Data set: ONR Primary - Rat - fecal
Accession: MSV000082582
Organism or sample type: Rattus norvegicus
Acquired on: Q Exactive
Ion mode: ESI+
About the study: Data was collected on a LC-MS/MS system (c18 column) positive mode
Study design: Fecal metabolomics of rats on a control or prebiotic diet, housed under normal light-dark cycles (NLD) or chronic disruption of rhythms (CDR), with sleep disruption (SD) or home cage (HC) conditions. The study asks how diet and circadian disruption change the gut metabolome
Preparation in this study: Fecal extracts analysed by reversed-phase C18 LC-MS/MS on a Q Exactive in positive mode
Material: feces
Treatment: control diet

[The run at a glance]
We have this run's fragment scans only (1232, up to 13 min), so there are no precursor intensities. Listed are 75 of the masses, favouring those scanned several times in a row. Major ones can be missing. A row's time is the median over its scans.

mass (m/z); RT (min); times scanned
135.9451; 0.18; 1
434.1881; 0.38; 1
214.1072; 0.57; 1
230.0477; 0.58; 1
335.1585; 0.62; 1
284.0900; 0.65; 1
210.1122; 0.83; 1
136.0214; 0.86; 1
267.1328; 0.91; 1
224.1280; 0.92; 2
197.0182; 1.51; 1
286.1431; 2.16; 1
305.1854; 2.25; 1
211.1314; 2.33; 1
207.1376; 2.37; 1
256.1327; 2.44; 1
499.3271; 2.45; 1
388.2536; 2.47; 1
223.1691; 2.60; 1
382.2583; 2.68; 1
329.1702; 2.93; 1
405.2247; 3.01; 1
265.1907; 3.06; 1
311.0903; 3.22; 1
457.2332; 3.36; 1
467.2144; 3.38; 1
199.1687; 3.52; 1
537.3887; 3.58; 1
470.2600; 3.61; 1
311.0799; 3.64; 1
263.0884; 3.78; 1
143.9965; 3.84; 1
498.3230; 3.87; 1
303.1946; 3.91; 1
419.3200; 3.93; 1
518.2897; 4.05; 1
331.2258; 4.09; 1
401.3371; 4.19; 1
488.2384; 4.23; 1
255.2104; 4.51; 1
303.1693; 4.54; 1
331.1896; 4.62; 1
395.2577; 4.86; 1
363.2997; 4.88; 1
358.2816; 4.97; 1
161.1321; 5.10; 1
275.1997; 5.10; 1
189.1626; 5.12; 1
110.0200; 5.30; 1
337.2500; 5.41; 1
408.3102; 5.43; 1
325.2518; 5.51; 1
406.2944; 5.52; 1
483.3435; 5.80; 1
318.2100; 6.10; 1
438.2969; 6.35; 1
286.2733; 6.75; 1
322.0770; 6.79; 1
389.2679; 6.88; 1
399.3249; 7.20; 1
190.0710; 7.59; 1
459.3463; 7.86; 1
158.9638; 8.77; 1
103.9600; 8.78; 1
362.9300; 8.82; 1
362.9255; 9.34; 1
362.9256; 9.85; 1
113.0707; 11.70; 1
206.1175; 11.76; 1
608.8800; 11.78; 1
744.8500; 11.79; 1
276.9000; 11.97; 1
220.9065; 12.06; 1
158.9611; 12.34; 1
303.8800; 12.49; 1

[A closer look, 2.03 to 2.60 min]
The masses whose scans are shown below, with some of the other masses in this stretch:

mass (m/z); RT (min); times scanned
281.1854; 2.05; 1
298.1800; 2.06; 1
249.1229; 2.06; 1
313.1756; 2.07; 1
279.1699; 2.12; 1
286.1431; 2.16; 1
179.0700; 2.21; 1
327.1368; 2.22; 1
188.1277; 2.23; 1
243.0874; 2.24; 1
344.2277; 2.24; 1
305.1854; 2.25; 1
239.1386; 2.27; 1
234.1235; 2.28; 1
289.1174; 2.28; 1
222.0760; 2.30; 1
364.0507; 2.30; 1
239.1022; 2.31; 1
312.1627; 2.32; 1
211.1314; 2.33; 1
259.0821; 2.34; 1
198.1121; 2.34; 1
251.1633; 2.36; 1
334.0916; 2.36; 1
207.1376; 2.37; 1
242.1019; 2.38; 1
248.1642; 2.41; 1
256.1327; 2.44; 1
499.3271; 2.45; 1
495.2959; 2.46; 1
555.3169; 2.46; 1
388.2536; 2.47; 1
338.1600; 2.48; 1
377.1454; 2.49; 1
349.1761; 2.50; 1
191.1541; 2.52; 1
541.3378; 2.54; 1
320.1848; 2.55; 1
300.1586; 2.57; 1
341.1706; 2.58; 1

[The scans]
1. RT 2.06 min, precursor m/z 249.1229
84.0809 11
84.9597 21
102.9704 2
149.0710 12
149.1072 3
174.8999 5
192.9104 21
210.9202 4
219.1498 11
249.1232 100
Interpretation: Tentative composition C13H17N2O3+. Another ion of the same compound would help confirm this.

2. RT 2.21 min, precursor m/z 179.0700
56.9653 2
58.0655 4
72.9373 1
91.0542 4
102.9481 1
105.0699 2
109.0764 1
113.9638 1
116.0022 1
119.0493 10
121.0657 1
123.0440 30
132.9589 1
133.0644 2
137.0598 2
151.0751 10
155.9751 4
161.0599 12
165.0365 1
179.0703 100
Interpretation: Composition C10H11O3+; not identified further. Confidence 1.00.
Assigned peaks:
- m/z 91.0542 C7H7+ (C3H4O3 lost)
- m/z 105.0699 C8H9+ (C2H2O3 lost)
- m/z 119.0493 C8H7O+ (C2H4O2 lost)
- m/z 123.0440 C7H7O2+ (C3H4O lost)
- m/z 133.0644 C9H9O+ (CH2O2 lost)
- m/z 137.0598 C8H9O2+ (C2H2O lost)
- m/z 151.0751 C9H11O2+ (CO lost)
- m/z 161.0599 C10H9O2+ (H2O lost)
- m/z 179.0703 C10H11O3+ (precursor)

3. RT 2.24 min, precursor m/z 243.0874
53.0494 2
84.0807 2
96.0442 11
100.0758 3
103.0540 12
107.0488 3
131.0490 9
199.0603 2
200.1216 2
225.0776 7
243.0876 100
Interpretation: Tentative composition C12H11N4O2+. Confidence 0.51.
Assigned peaks:
- m/z 96.0442 C5H6NO+
- m/z 103.0540 C8H7+
- m/z 107.0488 C7H7O+
- m/z 131.0490 C9H7O+
- m/z 225.0776 C12H9N4O+ (H2O lost)
- m/z 243.0876 C12H11N4O2+ (precursor)

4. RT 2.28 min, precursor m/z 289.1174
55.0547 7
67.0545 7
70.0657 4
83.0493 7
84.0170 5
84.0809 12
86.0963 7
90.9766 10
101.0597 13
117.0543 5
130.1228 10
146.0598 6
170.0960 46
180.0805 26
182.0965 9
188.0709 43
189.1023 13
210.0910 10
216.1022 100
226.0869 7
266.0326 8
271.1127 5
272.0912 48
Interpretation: Composition C15H17N2O4+; not identified further. Confidence 0.92.
Assigned peaks:
- m/z 55.0547 C4H7+
- m/z 67.0545 C5H7+
- m/z 70.0657 C4H8N+
- m/z 83.0493 C5H7O+
- m/z 84.0809 C5H10N+
- m/z 86.0963 C5H12N+
- m/z 101.0597 C5H9O2+
- m/z 117.0543 C5H9O3+
- m/z 146.0598 C9H8NO+
- m/z 170.0960 C12H12N+
- m/z 180.0805 C13H10N+
- m/z 182.0965 C13H12N+
- m/z 188.0709 C11H10NO2+
- m/z 189.1023 C11H13N2O+
- m/z 210.0910 C14H12NO+ (CH5NO3 lost)
- m/z 216.1022 C13H14NO2+ (C2H3NO2 lost)
- m/z 226.0869 C14H12NO2+ (CH5NO2 lost)
- m/z 272.0912 C15H14NO4+ (NH3 lost)

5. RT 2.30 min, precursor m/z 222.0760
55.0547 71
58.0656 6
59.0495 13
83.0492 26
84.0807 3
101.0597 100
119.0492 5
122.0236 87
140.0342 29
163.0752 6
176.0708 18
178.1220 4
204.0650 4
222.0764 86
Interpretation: Composition C11H12NO4+; not identified further. Another ion of the same compound would help confirm this. Confidence 0.90.
Assigned peaks:
- m/z 55.0547 C4H7+
- m/z 58.0656 C3H8N+
- m/z 59.0495 C3H7O+
- m/z 83.0492 C5H7O+
- m/z 101.0597 C5H9O2+
- m/z 119.0492 C8H7O+
- m/z 122.0236 C6H4NO2+
- m/z 140.0342 C6H6NO3+ (C5H6O lost)
- m/z 163.0752 C10H11O2+ (CHNO2 lost)
- m/z 176.0708 C10H10NO2+ (CH2O2 lost)
- m/z 204.0650 C11H10NO3+ (H2O lost)
- m/z 222.0764 C11H12NO4+ (precursor)

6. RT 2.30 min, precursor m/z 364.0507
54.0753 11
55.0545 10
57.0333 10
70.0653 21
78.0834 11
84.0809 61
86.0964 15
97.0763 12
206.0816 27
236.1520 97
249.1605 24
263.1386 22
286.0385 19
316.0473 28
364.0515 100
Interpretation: Losses from the precursor: CH4S to 316.0473. By mass alone: 97.0763 C5H9N2+, 86.0964 C5H12N+, 84.0809 C5H10N+, 70.0653 C4H8N+, 57.0333 C3H5O+, 55.0545 C4H7+. Often a marker: 86.0964 (leucine or isoleucine immonium), 84.0809 (lysine or pipecolate immonium), 70.0653 (proline immonium); isomers are possible. No confident formula. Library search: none.

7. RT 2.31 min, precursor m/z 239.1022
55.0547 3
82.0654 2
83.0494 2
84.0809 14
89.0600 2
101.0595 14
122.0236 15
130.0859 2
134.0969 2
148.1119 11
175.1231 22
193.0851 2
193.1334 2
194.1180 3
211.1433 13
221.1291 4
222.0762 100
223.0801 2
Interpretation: Composition C11H15N2O4+; not identified further. Confidence 0.97.
Assigned peaks:
- m/z 84.0809 C5H10N+
- m/z 101.0595 C5H9O2+
- m/z 122.0236 C6H4NO2+
- m/z 148.1119 C10H14N+ (CHNO4 lost)
- m/z 222.0762 C11H12NO4+ (NH3 lost)

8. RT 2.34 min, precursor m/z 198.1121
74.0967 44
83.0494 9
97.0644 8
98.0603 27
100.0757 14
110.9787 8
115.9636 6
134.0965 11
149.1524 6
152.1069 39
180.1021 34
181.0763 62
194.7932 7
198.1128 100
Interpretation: Composition C10H16NO3+; not identified further. Confidence 0.98.
Assigned peaks:
- m/z 74.0967 C4H12N+
- m/z 83.0494 C5H7O+
- m/z 97.0644 C6H9O+
- m/z 98.0603 C5H8NO+
- m/z 100.0757 C5H10NO+ (C5H6O2 lost)
- m/z 134.0965 C9H12N+ (CH2O2 + H2O lost)
- m/z 152.1069 C9H14NO+ (CH2O2 lost)
- m/z 180.1021 C10H14NO2+ (H2O lost)
- m/z 198.1128 C10H16NO3+ (precursor)

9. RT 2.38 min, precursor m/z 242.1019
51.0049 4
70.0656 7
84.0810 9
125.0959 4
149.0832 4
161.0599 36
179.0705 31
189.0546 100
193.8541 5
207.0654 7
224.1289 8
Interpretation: Composition C11H16NO5+; not identified further. Confidence 1.00.
Assigned peaks:
- m/z 125.0959 C8H13O+
- m/z 161.0599 C10H9O2+
- m/z 179.0705 C10H11O3+ (CH5NO2 lost)
- m/z 189.0546 C11H9O3+ (2 H2O + NH3 lost)
- m/z 207.0654 C11H11O4+ (H2O + NH3 lost)

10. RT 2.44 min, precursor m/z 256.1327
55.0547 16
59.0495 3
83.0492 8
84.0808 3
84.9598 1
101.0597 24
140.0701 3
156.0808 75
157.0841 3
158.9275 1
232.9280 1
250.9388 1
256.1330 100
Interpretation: C16H18NO2+; most likely C16H18NO2 as [M]+. No structure assigned. Confidence 0.95. Class: Pyridines and derivatives.
Assigned peaks:
- m/z 55.0547 C4H7+
- m/z 83.0492 C5H7O+
- m/z 101.0597 C5H9O2+
- m/z 156.0808 C11H10N+
- m/z 256.1330 C16H18NO2+ (precursor)
Chance of each structure for C16H18NO2 [M]+:
- O=C(O)CCCC[n+]1ccc(-c2ccccc2)cc1 (in silico) 18%
- O=C(O)CCCC[n+]1cccc(-c2ccccc2)c1 (in silico) 3%
- none of these 79%

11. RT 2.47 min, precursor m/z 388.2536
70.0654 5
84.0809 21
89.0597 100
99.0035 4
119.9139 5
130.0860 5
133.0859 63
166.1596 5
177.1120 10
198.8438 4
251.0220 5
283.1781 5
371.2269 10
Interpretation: Composition C16H38NO9+; not identified further. Confidence 0.99. Class: Organooxygen compounds.
Assigned peaks:
- m/z 89.0597 C4H9O2+
- m/z 133.0859 C6H13O3+
- m/z 166.1596 C11H20N+
- m/z 177.1120 C8H17O4+
- m/z 371.2269 C16H35O9+ (NH3 lost)

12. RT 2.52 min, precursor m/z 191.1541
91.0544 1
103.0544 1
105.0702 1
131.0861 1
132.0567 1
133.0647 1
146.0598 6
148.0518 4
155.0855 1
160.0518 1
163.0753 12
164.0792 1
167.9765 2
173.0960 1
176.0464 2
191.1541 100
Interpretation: Tentative composition C12H19N2+. Another ion of the same compound would help confirm this.

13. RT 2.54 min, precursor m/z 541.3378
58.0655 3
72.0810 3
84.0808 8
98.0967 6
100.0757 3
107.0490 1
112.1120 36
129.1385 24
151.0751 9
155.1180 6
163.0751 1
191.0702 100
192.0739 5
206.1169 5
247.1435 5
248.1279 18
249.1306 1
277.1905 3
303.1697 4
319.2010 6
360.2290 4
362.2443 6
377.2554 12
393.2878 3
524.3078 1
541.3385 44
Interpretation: C30H45N4O5+; most likely C30H44N4O5 as [M+H]+. No structure assigned. Confidence 0.90.
Assigned peaks:
- m/z 84.0808 C5H10N+
- m/z 98.0967 C6H12N+
- m/z 112.1120 C7H14N+
- m/z 129.1385 C7H17N2+
- m/z 151.0751 C9H11O2+
- m/z 155.1180 C8H15N2O+
- m/z 191.0702 C11H11O3+
- m/z 206.1169 C12H16NO2+
- m/z 247.1435 C14H19N2O2+
- m/z 248.1279 C14H18NO3+
- m/z 319.2010 C18H27N2O3+
- m/z 362.2443 C20H32N3O3+
- m/z 377.2554 C20H33N4O3+
- m/z 541.3385 C30H45N4O5+ (precursor)

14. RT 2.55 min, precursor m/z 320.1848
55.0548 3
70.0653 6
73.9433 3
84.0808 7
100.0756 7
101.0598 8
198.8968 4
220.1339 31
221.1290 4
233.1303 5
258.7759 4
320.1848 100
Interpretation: Composition C18H26NO4+; not identified further. Confidence 0.98.
Assigned peaks:
- m/z 55.0548 C4H7+
- m/z 70.0653 C4H8N+
- m/z 84.0808 C5H10N+
- m/z 100.0756 C5H10NO+
- m/z 101.0598 C5H9O2+
- m/z 220.1339 C13H18NO2+
- m/z 320.1848 C18H26NO4+ (precursor)

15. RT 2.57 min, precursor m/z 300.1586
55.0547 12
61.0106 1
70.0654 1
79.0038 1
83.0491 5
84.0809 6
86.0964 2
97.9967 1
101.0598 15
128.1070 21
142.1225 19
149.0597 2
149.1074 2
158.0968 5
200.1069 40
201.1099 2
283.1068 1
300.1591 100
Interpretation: Composition C18H22NO3+; not identified further. Confidence 0.98.
Assigned peaks:
- m/z 55.0547 C4H7+
- m/z 83.0491 C5H7O+
- m/z 84.0809 C5H10N+
- m/z 86.0964 C5H12N+
- m/z 101.0598 C5H9O2+
- m/z 128.1070 C7H14NO+
- m/z 142.1225 C8H16NO+
- m/z 149.0597 C9H9O2+
- m/z 158.0968 C11H12N+
- m/z 200.1069 C13H14NO+
- m/z 300.1591 C18H22NO3+ (precursor)

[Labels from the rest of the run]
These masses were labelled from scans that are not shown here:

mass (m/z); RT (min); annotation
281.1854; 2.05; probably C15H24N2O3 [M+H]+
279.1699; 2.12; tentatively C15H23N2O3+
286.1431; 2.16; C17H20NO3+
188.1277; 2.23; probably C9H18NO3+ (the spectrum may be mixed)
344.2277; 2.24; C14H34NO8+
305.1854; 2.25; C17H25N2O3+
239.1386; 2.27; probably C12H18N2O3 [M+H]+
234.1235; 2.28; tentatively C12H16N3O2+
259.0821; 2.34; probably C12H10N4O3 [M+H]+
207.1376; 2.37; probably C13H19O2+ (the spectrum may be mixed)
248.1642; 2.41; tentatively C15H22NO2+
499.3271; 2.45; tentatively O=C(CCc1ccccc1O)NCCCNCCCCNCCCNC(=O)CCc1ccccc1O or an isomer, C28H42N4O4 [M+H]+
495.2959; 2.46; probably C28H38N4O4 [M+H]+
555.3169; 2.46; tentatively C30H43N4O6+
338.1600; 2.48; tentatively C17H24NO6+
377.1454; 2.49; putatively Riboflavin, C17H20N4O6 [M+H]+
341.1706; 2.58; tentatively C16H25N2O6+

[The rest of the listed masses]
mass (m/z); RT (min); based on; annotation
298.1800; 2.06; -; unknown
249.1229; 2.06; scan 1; tentatively C13H17N2O3+
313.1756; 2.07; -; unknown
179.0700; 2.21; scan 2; C10H11O3+
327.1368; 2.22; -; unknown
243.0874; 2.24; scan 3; tentatively C12H11N4O2+
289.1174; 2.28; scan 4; C15H17N2O4+
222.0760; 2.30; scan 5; probably C11H12NO4+
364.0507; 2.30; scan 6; unknown
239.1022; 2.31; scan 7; C11H15N2O4+
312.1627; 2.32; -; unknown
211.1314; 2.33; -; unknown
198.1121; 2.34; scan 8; C10H16NO3+
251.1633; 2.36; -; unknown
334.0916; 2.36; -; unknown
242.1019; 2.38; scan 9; C11H16NO5+
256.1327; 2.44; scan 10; probably C16H18NO2 [M]+
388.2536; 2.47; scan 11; C16H38NO9+
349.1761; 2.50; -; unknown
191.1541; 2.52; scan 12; tentatively C12H19N2+
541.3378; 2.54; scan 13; probably C30H44N4O5 [M+H]+
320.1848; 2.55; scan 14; C18H26NO4+
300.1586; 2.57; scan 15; C18H22NO3+